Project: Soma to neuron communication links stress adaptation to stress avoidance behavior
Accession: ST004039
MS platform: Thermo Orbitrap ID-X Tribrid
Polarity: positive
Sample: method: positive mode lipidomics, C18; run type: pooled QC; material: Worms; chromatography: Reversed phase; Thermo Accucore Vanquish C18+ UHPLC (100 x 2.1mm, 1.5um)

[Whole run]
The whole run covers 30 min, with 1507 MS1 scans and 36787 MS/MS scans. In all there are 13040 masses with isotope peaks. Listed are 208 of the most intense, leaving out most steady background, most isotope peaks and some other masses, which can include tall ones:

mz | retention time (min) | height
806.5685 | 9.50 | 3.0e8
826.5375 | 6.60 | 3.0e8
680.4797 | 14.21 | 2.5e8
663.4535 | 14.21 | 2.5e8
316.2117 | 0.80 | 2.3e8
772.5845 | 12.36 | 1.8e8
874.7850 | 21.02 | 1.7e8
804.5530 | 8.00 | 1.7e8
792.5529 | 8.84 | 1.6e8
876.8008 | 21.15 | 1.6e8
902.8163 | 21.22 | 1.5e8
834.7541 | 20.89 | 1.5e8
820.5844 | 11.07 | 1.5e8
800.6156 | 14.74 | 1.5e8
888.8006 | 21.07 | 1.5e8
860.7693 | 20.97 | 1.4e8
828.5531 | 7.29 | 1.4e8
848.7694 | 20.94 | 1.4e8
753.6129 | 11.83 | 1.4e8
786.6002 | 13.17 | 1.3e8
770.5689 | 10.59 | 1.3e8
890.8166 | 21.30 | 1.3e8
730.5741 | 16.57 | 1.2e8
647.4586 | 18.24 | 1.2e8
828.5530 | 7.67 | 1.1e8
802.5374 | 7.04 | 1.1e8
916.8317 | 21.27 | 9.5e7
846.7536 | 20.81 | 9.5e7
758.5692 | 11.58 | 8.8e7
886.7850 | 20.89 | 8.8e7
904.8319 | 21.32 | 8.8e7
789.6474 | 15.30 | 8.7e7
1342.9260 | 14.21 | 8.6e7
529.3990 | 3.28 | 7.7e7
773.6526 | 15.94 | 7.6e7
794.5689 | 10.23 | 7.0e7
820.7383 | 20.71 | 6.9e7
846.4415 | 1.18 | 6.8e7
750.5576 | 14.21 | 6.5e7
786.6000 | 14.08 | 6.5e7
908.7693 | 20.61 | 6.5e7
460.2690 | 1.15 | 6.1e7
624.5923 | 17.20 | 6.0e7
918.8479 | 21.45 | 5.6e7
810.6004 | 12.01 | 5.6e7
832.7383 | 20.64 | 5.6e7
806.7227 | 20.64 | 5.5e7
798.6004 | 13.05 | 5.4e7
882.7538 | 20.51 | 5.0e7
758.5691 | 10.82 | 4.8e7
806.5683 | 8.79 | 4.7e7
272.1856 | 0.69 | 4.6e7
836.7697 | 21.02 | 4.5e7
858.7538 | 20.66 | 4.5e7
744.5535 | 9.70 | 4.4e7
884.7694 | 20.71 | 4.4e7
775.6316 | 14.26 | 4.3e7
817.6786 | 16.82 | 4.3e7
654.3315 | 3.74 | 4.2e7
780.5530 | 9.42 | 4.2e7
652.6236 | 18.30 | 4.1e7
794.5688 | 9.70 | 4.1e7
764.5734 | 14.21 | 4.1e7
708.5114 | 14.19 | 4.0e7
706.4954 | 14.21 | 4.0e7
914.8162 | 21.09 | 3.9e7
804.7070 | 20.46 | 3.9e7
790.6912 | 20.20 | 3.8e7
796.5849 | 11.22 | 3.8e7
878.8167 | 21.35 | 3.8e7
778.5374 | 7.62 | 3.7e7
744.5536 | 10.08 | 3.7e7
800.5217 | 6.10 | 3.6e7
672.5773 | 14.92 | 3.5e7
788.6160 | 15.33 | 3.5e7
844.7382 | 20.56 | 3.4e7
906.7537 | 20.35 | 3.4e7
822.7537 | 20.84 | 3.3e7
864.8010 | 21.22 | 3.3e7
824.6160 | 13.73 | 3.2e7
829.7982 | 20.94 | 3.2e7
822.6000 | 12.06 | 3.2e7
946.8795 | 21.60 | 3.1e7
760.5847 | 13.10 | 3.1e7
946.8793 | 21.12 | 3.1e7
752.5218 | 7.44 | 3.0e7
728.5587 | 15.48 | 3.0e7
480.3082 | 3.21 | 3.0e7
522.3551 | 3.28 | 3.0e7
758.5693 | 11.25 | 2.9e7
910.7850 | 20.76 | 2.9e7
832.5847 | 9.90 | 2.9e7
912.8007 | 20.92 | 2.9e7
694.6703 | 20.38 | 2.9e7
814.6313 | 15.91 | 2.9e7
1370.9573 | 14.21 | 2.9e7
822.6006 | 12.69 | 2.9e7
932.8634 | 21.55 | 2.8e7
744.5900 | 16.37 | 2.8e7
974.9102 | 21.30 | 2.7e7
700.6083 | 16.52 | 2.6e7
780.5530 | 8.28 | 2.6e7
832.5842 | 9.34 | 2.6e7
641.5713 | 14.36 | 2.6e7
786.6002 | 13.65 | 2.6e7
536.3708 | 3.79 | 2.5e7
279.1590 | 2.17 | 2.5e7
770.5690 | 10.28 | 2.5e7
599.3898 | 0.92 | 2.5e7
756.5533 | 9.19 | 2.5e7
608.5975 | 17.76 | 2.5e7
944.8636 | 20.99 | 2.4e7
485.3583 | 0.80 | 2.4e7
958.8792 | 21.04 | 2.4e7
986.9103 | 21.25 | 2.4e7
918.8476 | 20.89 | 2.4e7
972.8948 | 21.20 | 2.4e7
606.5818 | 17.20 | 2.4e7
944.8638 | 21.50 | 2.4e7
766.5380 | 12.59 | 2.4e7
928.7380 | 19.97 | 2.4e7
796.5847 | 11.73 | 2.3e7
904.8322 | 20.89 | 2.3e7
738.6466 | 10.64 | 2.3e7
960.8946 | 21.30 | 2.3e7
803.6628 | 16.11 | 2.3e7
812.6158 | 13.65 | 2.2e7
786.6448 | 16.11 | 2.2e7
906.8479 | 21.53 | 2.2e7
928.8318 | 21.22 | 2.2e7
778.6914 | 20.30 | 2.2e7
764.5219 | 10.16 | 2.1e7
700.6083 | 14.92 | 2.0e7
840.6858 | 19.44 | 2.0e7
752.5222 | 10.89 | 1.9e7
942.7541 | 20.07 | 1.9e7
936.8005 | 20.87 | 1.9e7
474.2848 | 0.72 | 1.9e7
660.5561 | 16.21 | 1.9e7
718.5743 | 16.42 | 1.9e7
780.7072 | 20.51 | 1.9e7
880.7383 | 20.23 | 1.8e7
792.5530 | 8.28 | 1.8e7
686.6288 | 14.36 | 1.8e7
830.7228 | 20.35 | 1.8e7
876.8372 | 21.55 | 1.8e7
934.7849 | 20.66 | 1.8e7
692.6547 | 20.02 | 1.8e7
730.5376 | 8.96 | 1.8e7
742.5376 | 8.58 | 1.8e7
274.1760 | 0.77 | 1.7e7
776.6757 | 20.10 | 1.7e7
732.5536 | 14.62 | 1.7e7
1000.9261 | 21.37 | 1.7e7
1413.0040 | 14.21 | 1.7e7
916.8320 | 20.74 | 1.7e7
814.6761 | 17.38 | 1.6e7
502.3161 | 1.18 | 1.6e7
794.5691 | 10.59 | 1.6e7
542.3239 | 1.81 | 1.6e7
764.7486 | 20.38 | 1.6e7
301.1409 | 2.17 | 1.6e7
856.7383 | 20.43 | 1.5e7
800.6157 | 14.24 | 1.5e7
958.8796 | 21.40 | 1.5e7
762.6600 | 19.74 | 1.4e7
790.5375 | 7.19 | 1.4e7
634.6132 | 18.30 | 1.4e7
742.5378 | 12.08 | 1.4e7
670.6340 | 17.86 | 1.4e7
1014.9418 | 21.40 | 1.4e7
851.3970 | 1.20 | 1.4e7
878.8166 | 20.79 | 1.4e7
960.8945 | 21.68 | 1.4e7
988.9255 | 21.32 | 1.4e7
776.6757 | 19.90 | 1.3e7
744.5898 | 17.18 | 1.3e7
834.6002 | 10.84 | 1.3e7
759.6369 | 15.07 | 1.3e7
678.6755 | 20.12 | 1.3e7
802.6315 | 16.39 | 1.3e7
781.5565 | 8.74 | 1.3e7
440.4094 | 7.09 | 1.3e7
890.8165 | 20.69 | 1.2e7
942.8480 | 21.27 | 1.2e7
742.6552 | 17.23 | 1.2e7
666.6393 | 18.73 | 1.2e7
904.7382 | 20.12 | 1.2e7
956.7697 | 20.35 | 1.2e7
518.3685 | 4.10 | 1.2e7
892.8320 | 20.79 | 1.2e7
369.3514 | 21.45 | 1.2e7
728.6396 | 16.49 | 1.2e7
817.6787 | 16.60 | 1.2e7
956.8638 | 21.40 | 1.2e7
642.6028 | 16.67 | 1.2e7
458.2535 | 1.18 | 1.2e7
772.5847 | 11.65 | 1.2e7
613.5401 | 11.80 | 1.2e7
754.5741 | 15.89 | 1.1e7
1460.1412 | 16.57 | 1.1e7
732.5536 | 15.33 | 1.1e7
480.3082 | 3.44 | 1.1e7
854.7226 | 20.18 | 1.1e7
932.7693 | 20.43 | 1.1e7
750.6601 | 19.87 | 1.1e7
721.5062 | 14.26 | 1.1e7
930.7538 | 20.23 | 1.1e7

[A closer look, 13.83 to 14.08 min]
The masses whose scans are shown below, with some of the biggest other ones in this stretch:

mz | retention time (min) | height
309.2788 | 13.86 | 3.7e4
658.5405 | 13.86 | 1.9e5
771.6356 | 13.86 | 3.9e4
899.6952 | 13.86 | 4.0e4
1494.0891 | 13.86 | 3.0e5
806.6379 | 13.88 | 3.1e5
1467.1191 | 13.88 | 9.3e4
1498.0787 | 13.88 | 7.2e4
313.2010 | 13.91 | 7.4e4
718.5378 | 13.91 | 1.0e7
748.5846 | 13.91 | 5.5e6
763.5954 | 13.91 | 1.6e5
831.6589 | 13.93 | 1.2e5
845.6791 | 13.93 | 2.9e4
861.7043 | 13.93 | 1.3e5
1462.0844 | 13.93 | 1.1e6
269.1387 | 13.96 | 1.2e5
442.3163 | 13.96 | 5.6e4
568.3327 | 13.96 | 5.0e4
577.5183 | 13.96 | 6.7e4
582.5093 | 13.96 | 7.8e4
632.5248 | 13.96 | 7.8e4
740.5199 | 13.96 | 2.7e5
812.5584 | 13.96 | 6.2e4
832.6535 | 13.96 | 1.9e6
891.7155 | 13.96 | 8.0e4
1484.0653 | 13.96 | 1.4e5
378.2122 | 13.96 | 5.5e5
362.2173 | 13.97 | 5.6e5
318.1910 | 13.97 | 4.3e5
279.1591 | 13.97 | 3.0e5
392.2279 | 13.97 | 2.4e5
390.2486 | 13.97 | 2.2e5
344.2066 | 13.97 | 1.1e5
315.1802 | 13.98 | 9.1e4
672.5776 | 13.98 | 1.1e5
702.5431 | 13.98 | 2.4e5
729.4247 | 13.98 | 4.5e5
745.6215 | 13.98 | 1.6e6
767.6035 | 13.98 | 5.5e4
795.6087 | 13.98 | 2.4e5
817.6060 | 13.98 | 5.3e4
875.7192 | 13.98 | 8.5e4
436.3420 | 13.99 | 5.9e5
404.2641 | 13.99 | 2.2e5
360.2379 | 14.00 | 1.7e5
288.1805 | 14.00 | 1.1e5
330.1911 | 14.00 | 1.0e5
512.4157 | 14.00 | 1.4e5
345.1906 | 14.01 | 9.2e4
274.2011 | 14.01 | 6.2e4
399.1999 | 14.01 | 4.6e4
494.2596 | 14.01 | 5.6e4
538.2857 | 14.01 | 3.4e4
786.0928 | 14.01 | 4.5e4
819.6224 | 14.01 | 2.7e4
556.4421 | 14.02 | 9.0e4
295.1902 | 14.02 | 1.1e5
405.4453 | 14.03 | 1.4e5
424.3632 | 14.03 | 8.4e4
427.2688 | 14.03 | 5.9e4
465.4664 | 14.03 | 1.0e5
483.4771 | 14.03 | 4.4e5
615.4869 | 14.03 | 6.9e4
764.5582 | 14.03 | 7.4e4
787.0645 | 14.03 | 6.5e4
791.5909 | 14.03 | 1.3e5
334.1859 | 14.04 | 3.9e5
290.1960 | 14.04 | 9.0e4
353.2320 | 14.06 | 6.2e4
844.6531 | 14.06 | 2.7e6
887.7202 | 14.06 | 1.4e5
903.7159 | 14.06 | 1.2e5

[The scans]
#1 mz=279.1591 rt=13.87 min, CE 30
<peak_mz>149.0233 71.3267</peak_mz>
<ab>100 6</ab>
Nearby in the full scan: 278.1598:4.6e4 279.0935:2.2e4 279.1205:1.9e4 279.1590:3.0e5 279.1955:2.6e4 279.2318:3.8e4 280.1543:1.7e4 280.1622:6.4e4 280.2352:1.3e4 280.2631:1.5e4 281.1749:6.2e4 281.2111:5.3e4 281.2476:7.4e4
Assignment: Composition C16H23O4+; not identified further. This scan alone may not settle the call. Estimated probability 0.98.
Structure candidates for C16H22O4 [M+H]+, most likely first:
Diisobutyl phthalate, CC(C)COC(=O)c1ccccc1C(=O)OCC(C)C (0.23)
Dibutyl phthalate, CCCCOC(=O)c1ccccc1C(=O)OCCCC (0.04)
Octyl hydrogen phthalate, CCCCCCCCOC(=O)c1ccccc1C(=O)O (0.04)
none of these (0.69)
Peak assignments:
m/z 149.0233 C8H5O3+ (C8H18O lost)

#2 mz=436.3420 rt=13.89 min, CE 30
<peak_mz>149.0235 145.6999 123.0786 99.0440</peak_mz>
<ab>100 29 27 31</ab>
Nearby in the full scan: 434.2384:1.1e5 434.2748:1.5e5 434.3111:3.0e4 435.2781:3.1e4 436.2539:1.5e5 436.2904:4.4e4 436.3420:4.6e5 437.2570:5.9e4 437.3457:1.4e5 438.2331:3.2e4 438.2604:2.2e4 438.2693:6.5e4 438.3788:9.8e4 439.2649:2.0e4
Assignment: Best ion formula, uncertain: C26H46NO4+. Estimated probability 0.59. Likely class: Benzene and substituted derivatives.
Peak assignments:
m/z 149.0235 C8H5O3+
m/z 99.0440 C5H7O2+

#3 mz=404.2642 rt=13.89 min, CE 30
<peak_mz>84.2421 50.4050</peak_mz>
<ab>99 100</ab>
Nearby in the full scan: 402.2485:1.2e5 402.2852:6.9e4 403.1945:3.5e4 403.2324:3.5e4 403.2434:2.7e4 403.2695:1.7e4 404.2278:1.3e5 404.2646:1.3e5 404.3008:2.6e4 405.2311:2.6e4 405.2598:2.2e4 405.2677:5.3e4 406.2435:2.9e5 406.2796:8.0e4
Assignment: Best ion formula, uncertain: C20H38NO7+. Another ion of the same compound would help confirm this. Some main peaks are unassigned, so the spectrum may be mixed. The spectrum may be mixed.

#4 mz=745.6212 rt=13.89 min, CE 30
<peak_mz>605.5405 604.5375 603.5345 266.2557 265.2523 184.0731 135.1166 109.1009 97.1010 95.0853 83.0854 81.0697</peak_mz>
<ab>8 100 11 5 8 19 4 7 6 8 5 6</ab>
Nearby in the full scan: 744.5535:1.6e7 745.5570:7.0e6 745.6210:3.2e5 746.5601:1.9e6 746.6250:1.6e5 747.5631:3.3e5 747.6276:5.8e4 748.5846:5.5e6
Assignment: Best ion formula, uncertain: C42H86N2O6P+. The spectrum may be mixed.

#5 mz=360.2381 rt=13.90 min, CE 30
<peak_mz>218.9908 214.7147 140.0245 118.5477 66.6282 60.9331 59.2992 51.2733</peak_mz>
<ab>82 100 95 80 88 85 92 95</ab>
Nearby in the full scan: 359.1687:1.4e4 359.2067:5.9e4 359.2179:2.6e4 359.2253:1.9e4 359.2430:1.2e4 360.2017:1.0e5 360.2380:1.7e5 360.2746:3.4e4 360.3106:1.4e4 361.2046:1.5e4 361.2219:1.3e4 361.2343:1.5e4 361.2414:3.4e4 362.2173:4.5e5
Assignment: Best ion formula, uncertain: C18H34NO6+. This scan alone may not settle the call. Some main peaks are unassigned, so the spectrum may be mixed.

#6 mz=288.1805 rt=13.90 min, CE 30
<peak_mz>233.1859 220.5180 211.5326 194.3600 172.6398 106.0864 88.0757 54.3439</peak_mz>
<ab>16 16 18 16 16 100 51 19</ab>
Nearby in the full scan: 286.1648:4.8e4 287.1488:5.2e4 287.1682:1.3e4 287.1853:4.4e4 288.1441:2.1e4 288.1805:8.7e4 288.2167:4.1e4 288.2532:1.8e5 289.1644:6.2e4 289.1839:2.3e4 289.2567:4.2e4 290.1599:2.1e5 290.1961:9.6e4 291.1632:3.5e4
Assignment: Best ion formula, uncertain: C14H26NO5+. This scan alone may not settle the call. Estimated probability 0.85. The spectrum may be mixed.
Peak assignments:
m/z 106.0864 C4H12NO2+ (C10H14O3 lost)
m/z 88.0757 C4H10NO+

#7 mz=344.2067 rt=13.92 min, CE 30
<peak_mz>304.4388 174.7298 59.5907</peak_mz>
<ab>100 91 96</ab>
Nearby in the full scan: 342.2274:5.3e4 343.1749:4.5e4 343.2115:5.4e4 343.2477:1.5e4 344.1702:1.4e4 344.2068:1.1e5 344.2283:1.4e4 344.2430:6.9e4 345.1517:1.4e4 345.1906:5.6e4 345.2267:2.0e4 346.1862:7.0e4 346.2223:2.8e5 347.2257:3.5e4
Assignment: Best ion formula, uncertain: C17H30NO6+. Another ion of the same compound would help confirm this. Some main peaks are unassigned, so the spectrum may be mixed.

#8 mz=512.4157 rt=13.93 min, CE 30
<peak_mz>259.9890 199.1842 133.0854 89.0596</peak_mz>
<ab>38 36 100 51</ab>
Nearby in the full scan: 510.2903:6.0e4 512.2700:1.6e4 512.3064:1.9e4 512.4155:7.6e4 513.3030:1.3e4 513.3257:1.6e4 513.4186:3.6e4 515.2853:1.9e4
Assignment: Likely formula C26H54O8 ([M+NH4]+, ion C26H58NO8+). Estimated probability 0.72.
Structure candidates for C26H54O8 [M+NH4]+, most likely first:
Dodecylheptaglycol, CCCCCCCCCCCCOCCOCCOCCOCCOCCOCCOCCO (0.34)
CCCCCCOCCOCCOCCOCCOCCOCCOCCOCCCCCC (0.11)
CCCCCCCOCCOCCOCCOCCOCCOCCOCCOCCCCC (0.10)
none of these (0.45)
Peak assignments:
m/z 133.0854 C6H13O3+
m/z 89.0596 C4H9O2+

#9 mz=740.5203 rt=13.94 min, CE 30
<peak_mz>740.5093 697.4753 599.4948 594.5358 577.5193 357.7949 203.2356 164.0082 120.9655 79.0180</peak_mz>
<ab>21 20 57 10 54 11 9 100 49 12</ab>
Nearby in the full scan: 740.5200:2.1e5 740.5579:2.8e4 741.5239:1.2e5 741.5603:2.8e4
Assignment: Likely formula C39H76NO8P ([M+Na]+, ion C39H76NNaO8P+). Estimated probability 0.91.
Peak assignments:
m/z 697.4753 C37H71NaO8P+ (C2H5N lost)
m/z 577.5193 C37H69O4+ (C2H7NNaO4P lost)
m/z 164.0082 C2H8NNaO4P+
m/z 79.0180 C5H3O+

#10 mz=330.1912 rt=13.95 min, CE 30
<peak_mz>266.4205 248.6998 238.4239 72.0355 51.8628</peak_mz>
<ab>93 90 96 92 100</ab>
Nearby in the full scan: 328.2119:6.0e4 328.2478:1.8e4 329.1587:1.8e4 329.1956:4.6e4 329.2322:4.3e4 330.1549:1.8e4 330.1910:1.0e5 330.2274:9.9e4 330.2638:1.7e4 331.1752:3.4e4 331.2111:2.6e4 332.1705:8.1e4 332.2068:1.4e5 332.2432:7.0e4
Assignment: Best ion formula, uncertain: C16H28NO6+. This scan alone may not settle the call. Some main peaks are unassigned, so the spectrum may be mixed. The spectrum may be mixed.

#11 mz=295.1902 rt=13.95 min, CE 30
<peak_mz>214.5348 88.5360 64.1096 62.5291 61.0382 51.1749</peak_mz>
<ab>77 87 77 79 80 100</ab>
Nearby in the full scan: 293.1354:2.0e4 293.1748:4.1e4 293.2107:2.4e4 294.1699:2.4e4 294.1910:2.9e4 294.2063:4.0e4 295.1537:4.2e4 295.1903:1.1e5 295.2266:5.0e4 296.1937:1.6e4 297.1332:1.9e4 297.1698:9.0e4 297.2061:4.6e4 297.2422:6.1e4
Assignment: Best ion formula, uncertain: C17H27O4+. This scan alone may not settle the call. Some main peaks are unassigned, so the spectrum may be mixed.

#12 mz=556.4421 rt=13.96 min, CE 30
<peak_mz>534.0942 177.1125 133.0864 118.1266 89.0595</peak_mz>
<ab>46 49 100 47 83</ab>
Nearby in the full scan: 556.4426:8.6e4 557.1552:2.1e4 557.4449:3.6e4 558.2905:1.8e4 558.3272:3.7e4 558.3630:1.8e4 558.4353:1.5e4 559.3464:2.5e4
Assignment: Likely formula C28H58O9 ([M+NH4]+, ion C28H62NO9+). Estimated probability 0.78.
Structure candidates for C28H58O9 [M+NH4]+, most likely first:
Octaethylene glycol monododecyl ether, CCCCCCCCCCCCOCCOCCOCCOCCOCCOCCOCCOCCO (0.30)
CCCCCCOCCOCCOCCOCCOCCOCCOCCOCCOCCCCCC (0.05)
CCCCCCCOCCOCCOCCOCCOCCOCCOCCOCCOCCCCC (0.03)
none of these (0.62)
Peak assignments:
m/z 177.1125 C8H17O4+
m/z 133.0864 C6H13O3+
m/z 89.0595 C4H9O2+

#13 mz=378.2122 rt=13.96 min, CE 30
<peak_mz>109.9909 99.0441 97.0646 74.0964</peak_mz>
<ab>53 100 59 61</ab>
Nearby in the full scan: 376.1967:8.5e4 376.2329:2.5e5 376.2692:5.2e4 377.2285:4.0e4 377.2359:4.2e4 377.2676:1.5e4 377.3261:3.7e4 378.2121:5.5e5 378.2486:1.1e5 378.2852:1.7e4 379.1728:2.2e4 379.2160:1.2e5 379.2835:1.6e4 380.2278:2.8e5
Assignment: Best ion formula, uncertain: C17H32NO8+. This scan alone may not settle the call. Estimated probability 0.80.
Peak assignments:
m/z 99.0441 C5H7O2+
m/z 97.0646 C6H9O+
m/z 74.0964 C4H12N+

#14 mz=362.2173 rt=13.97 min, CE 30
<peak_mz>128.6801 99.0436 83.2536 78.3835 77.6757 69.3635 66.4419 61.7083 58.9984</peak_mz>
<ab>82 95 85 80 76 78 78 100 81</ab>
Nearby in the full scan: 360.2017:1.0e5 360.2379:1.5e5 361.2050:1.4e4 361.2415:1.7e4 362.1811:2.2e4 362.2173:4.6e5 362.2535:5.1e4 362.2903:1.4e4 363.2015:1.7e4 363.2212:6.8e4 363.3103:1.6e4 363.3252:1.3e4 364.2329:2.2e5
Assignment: Best ion formula, uncertain: C17H32NO7+. This scan alone may not settle the call. Some main peaks are unassigned, so the spectrum may be mixed.

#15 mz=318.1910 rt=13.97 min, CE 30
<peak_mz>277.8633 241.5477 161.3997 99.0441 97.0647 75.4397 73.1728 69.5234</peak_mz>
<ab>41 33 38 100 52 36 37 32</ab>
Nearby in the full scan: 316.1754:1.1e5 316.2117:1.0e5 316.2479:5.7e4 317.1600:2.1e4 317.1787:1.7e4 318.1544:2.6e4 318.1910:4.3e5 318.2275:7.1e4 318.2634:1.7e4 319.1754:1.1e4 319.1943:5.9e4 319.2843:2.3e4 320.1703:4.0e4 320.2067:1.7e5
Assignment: Best ion formula, uncertain: C15H28NO6+. Some main peaks are unassigned, so the spectrum may be mixed.

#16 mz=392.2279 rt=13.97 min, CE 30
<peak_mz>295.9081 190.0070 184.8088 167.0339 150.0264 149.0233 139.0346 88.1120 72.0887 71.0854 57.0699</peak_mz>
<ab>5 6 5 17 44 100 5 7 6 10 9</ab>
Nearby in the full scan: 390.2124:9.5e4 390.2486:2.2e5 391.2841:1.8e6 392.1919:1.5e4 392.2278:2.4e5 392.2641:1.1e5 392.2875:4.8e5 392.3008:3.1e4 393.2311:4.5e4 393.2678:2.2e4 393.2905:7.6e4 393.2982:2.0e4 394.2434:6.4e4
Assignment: Best ion formula, uncertain: C18H34NO8+. This spectrum alone may not be enough to confirm it. Estimated probability 0.73. The spectrum may be mixed.
Peak assignments:
m/z 167.0339 C8H7O4+
m/z 149.0233 C8H5O3+
m/z 71.0854 C5H11+
m/z 57.0699 C4H9+

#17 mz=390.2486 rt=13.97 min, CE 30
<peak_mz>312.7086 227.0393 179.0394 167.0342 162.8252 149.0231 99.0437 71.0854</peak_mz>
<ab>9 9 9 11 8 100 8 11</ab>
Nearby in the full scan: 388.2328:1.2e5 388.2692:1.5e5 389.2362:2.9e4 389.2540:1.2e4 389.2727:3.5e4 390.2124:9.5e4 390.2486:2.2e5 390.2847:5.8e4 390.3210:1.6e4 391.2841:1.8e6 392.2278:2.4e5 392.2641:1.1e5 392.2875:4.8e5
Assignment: By mass alone: 99.0437 C5H7O2+, 71.0854 C5H11+. No formula scored well. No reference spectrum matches.

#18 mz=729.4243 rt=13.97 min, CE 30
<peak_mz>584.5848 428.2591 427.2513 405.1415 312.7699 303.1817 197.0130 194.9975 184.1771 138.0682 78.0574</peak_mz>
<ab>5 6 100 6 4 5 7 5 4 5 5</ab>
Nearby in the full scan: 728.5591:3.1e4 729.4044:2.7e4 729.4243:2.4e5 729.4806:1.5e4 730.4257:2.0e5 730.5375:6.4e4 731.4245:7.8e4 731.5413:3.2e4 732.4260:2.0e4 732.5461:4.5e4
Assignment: No formula scored well. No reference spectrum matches.

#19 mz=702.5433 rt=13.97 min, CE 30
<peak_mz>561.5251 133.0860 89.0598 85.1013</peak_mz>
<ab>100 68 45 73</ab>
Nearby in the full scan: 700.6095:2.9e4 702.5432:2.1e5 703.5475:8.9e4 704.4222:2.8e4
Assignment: Best ion formula, uncertain: C39H77NO7P+. Estimated probability 0.71. Likely class: Glycerophospholipids.
Peak assignments:
m/z 85.1013 C6H13+

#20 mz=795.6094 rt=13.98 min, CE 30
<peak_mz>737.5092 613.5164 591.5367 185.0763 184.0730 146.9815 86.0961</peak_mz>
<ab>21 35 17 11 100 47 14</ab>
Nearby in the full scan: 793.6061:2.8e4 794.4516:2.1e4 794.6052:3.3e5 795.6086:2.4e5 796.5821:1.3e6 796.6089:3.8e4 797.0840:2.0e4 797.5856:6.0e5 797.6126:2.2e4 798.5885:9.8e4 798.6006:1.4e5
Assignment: Likely the lipid PC O-38:5 (C46H84NO7P, [M+H]+). What was isolated is the M+1 isotope of that ion. Estimated probability 0.90.

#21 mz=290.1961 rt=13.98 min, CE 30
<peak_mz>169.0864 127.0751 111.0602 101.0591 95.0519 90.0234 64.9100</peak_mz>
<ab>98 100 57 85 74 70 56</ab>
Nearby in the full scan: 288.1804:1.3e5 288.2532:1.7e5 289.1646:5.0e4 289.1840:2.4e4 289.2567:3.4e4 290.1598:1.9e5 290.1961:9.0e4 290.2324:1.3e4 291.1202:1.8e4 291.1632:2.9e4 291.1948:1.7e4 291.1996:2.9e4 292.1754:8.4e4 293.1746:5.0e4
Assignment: Best ion formula, uncertain: C14H28NO5+. This scan alone may not settle the call. Some main peaks are unassigned, so the spectrum may be mixed. The spectrum may be mixed.

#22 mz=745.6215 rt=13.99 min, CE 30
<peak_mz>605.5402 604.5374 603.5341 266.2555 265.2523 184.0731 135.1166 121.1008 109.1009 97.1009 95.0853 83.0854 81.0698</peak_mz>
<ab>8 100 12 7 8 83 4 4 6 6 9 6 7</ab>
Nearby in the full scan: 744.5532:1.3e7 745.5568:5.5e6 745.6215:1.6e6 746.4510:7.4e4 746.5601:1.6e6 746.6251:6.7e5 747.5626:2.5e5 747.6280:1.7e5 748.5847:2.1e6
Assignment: Best ion formula, uncertain: C42H86N2O6P+. The spectrum may be mixed.

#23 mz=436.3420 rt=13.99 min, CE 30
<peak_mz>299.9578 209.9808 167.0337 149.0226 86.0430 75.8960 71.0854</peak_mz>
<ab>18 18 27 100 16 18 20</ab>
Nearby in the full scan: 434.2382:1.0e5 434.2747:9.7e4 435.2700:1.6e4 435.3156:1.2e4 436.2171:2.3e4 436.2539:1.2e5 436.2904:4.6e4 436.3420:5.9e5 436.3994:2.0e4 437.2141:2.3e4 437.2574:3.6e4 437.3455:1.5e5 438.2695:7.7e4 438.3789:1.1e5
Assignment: Likely formula C26H42O4 ([M+NH4]+, ion C26H46NO4+). Estimated probability 0.90.
Structure candidates for C26H42O4 [M+NH4]+, most likely first:
Dinonyl phthalate, CCCCCCCCCOC(=O)c1ccccc1C(=O)OCCCCCCCCC (0.11)
Octyl decyl phthalate, CCCCCCCCCCOC(=O)c1ccccc1C(=O)OCCCCCCCC (0.05)
1-O-heptyl 2-O-undecyl benzene-1,2-dicarboxylate, CCCCCCCCCCCOC(=O)c1ccccc1C(=O)OCCCCCCC (0.04)
bis(2-ethylheptyl) benzene-1,2-dicarboxylate, CCCCCC(CC)COC(=O)c1ccccc1C(=O)OCC(CC)CCCCC (0.03)
none of these (0.77)
Peak assignments:
m/z 167.0337 C8H7O4+
m/z 149.0226 C8H5O3+
m/z 71.0854 C5H11+

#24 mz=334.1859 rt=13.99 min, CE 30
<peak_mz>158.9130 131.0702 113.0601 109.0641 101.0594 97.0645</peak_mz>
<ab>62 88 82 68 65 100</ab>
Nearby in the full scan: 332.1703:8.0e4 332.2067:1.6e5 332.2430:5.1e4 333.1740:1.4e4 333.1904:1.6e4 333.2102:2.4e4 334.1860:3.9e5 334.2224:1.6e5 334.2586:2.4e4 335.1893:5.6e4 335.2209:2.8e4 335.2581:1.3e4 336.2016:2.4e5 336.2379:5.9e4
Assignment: Best ion formula, uncertain: C15H28NO7+. This scan alone may not settle the call. Estimated probability 0.89.
Peak assignments:
m/z 131.0702 C6H11O3+
m/z 113.0601 C6H9O2+
m/z 109.0641 C7H9O+
m/z 101.0594 C5H9O2+
m/z 97.0645 C6H9O+

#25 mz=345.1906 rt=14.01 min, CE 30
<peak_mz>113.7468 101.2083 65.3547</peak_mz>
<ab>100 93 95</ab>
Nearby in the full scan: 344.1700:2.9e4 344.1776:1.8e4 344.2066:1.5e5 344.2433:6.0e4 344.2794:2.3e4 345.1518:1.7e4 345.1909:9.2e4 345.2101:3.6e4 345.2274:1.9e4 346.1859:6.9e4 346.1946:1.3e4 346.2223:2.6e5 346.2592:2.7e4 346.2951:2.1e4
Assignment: Best ion formula, uncertain: C17H29O7+. Another ion of the same compound would help confirm this. Some main peaks are unassigned, so the spectrum may be mixed. The spectrum may be mixed.

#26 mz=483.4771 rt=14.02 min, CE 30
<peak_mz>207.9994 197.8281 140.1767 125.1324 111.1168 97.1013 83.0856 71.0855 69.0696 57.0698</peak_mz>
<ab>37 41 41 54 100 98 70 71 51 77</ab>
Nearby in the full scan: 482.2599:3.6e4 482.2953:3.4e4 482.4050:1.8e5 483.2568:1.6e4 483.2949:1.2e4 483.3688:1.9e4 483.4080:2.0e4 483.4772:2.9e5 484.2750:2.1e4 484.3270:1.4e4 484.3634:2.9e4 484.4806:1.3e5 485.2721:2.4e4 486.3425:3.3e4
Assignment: Best ion formula, uncertain: C31H63O3+. Estimated probability 0.86.
Peak assignments:
m/z 125.1324 C9H17+
m/z 111.1168 C8H15+
m/z 97.1013 C7H13+
m/z 83.0856 C6H11+
m/z 71.0855 C5H11+
m/z 69.0696 C5H9+
m/z 57.0698 C4H9+

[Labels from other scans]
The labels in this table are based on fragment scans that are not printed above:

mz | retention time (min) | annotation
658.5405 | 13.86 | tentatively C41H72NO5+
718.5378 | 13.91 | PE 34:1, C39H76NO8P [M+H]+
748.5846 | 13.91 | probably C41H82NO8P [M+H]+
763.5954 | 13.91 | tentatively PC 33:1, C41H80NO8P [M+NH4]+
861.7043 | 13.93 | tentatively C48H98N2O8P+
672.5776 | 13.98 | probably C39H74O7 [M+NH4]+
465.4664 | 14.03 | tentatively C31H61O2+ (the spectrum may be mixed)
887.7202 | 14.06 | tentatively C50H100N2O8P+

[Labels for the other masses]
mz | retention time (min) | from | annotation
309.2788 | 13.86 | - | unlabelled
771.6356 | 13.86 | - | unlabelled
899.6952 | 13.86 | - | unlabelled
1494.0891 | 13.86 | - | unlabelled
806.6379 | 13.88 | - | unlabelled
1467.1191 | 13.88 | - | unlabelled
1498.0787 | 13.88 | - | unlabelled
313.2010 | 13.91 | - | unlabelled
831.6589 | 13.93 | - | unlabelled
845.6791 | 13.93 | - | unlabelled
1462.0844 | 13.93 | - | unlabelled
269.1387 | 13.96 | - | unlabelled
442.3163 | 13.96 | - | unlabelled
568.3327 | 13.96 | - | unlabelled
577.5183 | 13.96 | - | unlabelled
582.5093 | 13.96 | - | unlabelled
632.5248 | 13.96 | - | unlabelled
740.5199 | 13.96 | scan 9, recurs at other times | probably C39H76NO8P [M+Na]+ (perhaps background, or a peak's tail)
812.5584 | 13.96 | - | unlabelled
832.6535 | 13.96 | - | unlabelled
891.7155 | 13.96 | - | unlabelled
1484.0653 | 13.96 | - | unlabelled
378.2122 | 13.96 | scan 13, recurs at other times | tentatively C17H32NO8+ (perhaps background, or a peak's tail)
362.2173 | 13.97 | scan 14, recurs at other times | tentatively C17H32NO7+ (the spectrum may be mixed) (perhaps background, or a peak's tail)
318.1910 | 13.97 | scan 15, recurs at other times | tentatively C15H28NO6+ (the spectrum may be mixed) (perhaps background, or a peak's tail)
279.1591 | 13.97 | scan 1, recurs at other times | probably C16H23O4+ (perhaps background, or a peak's tail)
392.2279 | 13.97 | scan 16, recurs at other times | tentatively C18H34NO8+ (the spectrum may be mixed) (perhaps background, or a peak's tail)
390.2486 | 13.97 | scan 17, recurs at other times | unlabelled (perhaps background, or a peak's tail)
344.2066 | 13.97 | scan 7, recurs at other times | tentatively C17H30NO6+ (the spectrum may be mixed) (perhaps background, or a peak's tail)
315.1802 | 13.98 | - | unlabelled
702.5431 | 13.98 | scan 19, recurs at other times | tentatively C39H77NO7P+ (perhaps background, or a peak's tail)
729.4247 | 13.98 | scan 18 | unlabelled
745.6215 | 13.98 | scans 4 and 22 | tentatively C42H86N2O6P+ (the spectrum may be mixed)
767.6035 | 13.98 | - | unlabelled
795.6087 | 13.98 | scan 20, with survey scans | probably an isotope peak of 794.6053
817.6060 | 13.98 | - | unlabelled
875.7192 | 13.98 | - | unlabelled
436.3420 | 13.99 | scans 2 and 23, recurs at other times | probably C26H42O4 [M+NH4]+ (perhaps background, or a peak's tail)
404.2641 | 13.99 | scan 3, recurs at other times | tentatively C20H38NO7+ (the spectrum may be mixed) (perhaps background, or a peak's tail)
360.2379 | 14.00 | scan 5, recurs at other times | tentatively C18H34NO6+ (the spectrum may be mixed) (perhaps background, or a peak's tail)
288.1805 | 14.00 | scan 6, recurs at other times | tentatively C14H26NO5+ (the spectrum may be mixed) (perhaps background, or a peak's tail)
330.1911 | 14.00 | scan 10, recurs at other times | tentatively C16H28NO6+ (the spectrum may be mixed) (perhaps background, or a peak's tail)
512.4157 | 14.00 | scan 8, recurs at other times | probably C26H54O8 [M+NH4]+ (perhaps background, or a peak's tail)
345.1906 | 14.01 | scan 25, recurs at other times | tentatively C17H29O7+ (the spectrum may be mixed) (perhaps background, or a peak's tail)
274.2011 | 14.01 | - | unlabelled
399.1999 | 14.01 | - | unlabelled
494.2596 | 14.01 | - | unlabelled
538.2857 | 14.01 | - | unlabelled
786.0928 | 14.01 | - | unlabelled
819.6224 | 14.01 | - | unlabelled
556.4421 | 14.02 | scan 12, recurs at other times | probably C28H58O9 [M+NH4]+ (perhaps background, or a peak's tail)
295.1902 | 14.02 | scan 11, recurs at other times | tentatively C17H27O4+ (the spectrum may be mixed) (perhaps background, or a peak's tail)
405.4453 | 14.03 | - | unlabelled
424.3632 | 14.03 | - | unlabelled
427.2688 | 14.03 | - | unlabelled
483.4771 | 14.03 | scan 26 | tentatively C31H63O3+
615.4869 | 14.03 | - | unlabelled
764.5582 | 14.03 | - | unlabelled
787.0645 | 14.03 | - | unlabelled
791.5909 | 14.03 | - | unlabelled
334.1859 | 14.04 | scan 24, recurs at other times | tentatively C15H28NO7+ (perhaps background, or a peak's tail)
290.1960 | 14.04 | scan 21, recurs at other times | tentatively C14H28NO5+ (the spectrum may be mixed) (perhaps background, or a peak's tail)
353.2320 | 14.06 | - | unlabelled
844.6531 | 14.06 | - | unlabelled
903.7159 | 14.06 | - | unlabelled